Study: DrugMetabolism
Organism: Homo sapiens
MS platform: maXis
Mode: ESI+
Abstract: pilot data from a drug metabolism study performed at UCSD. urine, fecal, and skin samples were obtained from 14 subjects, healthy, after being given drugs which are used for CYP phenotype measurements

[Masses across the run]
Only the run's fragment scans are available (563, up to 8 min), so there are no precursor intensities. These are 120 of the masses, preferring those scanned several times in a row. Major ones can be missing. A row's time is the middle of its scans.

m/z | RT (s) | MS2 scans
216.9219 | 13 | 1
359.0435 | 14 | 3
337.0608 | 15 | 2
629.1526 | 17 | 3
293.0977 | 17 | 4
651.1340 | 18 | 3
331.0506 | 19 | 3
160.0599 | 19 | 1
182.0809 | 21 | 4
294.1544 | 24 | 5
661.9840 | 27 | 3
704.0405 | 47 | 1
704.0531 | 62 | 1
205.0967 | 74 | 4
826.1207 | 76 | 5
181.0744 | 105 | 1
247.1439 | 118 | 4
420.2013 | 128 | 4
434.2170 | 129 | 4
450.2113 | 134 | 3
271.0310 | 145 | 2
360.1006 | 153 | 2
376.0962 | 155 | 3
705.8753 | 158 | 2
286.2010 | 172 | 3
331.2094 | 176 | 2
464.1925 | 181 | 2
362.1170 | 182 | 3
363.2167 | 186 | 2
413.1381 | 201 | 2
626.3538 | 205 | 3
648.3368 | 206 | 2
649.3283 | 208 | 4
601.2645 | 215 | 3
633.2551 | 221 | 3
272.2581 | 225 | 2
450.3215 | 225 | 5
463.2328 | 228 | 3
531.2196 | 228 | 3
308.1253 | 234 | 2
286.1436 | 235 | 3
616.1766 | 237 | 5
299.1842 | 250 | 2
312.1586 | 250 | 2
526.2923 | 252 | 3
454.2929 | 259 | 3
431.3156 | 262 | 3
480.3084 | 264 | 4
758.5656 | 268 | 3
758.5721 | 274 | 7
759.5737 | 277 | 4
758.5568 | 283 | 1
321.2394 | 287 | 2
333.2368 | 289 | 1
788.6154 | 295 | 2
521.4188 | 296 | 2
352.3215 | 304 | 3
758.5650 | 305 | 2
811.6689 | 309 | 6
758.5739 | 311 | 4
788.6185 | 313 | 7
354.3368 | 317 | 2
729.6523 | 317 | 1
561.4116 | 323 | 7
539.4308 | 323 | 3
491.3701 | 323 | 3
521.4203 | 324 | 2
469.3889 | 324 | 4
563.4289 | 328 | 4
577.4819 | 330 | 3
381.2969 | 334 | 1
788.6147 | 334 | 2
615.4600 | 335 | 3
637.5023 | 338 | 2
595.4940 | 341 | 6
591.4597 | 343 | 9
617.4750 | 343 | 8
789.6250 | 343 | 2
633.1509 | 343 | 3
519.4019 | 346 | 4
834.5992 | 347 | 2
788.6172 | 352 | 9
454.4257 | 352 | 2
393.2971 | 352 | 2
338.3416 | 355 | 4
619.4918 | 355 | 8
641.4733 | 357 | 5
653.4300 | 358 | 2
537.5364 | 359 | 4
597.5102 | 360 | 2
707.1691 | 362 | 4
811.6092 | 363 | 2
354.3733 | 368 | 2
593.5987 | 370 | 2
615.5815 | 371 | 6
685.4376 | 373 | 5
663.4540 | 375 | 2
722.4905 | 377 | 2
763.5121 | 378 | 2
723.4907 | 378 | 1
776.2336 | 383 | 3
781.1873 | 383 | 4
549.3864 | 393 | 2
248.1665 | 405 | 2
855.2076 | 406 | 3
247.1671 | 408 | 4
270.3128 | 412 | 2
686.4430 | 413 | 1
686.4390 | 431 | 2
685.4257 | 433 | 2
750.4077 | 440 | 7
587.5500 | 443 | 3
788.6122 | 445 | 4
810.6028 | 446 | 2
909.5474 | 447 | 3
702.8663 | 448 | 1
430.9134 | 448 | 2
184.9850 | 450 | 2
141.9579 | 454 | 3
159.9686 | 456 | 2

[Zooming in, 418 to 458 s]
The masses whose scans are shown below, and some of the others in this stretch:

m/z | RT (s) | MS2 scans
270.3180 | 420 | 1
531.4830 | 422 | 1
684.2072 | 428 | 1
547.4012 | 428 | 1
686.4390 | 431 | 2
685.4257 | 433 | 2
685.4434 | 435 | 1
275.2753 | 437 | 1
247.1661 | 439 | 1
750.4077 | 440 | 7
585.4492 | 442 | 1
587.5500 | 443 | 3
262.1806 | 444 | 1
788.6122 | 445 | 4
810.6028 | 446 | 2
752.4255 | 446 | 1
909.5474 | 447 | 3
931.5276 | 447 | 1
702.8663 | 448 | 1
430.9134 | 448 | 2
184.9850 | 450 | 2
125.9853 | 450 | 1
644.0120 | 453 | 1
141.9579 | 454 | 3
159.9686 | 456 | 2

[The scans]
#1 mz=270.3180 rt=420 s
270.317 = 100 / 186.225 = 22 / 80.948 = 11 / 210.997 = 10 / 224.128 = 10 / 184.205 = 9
Tentative composition C18H40N+. A better scan would help confirm this.

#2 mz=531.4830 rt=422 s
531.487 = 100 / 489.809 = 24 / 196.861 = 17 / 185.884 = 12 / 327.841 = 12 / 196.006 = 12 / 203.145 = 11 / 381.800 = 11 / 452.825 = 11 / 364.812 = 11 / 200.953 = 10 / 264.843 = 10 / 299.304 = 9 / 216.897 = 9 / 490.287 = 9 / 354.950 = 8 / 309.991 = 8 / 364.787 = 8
The ion is C32H64N2NaO2+. This ion alone may not settle the call. Some main peaks are unassigned, so the spectrum may be mixed.

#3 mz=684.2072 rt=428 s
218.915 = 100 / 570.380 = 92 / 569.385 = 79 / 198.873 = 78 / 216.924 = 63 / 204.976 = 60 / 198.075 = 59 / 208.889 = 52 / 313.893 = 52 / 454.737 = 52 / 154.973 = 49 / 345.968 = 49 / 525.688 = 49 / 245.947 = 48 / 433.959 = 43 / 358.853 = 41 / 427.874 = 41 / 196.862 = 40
Likely siloxane background ion. A better scan would help confirm this.

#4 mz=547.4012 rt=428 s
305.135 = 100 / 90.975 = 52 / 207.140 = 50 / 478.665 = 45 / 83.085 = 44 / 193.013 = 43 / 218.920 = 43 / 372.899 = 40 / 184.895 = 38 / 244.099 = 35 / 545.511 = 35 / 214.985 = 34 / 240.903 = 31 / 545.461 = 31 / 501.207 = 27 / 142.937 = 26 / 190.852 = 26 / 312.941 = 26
The ion is C33H55O6+. A better scan would help confirm this. Some main peaks are unassigned, so the spectrum may be mixed.

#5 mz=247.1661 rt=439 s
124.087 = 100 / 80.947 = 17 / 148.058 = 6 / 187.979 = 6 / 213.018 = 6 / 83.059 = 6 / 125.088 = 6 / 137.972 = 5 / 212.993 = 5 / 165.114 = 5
Tentative composition C12H19N6+. A better scan would help confirm this.
Peaks:
  m/z 83.059 C4H7N2+
  m/z 124.087 C6H10N3+
  m/z 165.114 C8H13N4+ (loss of C4H6N2)

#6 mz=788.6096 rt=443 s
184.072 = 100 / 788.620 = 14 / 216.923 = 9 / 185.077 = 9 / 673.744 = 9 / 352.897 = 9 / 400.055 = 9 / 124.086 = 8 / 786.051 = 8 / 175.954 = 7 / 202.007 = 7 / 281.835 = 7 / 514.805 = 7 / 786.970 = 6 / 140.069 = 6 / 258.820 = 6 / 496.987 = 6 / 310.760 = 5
Tentatively the lipid PC 36:1 (C44H86NO8P, [M+H]+).
Peaks:
  m/z 140.069 C7H10NO2+
  m/z 184.072 C5H15NO4P+
  m/z 788.620 precursor

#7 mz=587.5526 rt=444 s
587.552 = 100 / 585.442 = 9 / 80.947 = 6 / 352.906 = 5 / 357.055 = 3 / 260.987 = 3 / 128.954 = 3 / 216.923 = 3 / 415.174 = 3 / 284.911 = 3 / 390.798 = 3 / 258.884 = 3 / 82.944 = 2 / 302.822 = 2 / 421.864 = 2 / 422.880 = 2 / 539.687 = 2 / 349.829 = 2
The ion is C36H72N2NaO2+. This ion alone may not settle the call.

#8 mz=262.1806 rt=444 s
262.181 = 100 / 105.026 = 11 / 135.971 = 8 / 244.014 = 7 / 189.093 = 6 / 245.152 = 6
Tentative composition C16H24NO2+. A better scan would help confirm this.

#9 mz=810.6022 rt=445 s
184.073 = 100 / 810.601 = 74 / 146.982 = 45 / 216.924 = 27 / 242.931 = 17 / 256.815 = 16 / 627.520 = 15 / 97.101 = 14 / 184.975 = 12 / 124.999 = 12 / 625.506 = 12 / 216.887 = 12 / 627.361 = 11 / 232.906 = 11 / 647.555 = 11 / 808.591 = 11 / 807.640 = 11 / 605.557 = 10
C46H85NO8P+; most likely C46H84NO8P as [M+H]+. No structure assigned.

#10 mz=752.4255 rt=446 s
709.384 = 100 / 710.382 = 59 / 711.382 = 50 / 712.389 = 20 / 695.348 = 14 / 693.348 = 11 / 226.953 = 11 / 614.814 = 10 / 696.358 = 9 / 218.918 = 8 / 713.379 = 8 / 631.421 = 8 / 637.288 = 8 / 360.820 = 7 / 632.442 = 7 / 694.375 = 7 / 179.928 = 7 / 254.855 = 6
Mass differences fit C3H6 to 710.382, C3H9N to 693.348.

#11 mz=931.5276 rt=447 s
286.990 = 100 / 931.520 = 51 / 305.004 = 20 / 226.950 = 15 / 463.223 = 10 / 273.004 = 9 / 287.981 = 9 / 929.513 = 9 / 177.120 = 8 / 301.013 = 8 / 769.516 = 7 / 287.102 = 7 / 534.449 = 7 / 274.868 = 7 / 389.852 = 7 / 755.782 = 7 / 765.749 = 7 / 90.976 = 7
Tentatively the lipid PI 40:7 (C49H81O13P, [M+Na]+).

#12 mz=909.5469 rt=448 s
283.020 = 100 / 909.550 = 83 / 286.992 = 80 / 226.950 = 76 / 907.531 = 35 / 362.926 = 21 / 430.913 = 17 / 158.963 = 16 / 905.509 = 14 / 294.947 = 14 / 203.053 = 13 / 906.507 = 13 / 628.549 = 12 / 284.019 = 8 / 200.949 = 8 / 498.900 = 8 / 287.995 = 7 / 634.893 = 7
Comes out with scan 11, and together they fit one molecule, C49H81O13P, as [M+Na]+ there and [M+H]+ here. Going by this scan only: C47H83NaO13P+; most likely C47H83O13P as [M+Na]+. No structure assigned.

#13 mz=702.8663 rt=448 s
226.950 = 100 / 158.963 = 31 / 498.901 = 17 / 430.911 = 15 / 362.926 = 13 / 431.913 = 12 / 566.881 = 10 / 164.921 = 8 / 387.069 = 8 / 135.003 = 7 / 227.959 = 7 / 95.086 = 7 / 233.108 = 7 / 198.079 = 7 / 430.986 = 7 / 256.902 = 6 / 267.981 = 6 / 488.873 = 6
Likely salt cluster ion.

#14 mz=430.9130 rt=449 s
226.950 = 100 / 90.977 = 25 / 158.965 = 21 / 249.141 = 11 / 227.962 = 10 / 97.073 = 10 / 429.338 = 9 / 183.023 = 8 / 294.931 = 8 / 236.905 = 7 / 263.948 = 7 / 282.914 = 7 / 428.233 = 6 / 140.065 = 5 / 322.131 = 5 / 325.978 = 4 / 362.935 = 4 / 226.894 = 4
Likely salt cluster ion.

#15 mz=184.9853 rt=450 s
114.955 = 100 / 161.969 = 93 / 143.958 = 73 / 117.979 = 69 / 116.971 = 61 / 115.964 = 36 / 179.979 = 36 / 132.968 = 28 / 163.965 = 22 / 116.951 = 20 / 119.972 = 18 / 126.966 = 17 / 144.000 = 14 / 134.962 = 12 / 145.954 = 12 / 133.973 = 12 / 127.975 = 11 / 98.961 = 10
Likely inorganic or metal-containing ion.

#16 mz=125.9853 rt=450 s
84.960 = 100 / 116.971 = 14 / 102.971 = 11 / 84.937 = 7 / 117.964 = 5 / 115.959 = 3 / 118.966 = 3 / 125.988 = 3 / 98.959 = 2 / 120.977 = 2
Likely inorganic or metal-containing ion.

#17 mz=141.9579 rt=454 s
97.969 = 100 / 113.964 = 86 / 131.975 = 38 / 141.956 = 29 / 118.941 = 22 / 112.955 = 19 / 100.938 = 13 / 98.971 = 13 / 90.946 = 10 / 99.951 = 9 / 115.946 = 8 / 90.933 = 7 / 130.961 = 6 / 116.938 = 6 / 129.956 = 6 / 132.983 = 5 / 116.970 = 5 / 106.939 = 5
Likely inorganic or metal-containing ion.

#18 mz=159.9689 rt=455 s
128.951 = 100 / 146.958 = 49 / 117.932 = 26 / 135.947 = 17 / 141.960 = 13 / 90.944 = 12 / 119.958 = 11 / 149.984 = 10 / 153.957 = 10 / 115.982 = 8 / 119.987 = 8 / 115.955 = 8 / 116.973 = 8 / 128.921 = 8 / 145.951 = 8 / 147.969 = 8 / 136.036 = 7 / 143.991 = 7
Likely inorganic or metal-containing ion.

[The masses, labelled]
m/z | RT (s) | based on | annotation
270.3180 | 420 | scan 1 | tentatively C18H40N+
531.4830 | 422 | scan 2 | probably C32H64N2NaO2+ (the spectrum may be mixed)
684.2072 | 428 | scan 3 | probably a siloxane background ion
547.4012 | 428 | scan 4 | probably C33H55O6+ (the spectrum may be mixed)
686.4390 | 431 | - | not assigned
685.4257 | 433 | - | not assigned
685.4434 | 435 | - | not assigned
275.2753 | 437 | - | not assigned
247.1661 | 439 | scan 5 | tentatively C12H19N6+
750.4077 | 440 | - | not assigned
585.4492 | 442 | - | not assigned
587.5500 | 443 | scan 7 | probably C36H72N2NaO2+
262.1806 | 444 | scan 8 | tentatively C16H24NO2+
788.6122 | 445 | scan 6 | tentatively PC 36:1, C44H86NO8P [M+H]+
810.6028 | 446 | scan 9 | probably C46H84NO8P [M+H]+
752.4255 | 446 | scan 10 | not assigned
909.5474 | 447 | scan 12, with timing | probably C47H83O13P [M+Na]+, though it may just be [M+H]+ of the molecule that gives 931.5276 (tentatively PI 40:7)
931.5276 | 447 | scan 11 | tentatively PI 40:7, C49H81O13P [M+Na]+
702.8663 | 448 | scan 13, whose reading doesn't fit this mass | not assigned
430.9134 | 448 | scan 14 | probably a salt cluster ion
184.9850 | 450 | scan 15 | probably an inorganic or metal-containing ion
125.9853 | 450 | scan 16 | probably an inorganic or metal-containing ion
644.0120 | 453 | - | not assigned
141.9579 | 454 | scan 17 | probably an inorganic or metal-containing ion
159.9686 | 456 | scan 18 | probably an inorganic or metal-containing ion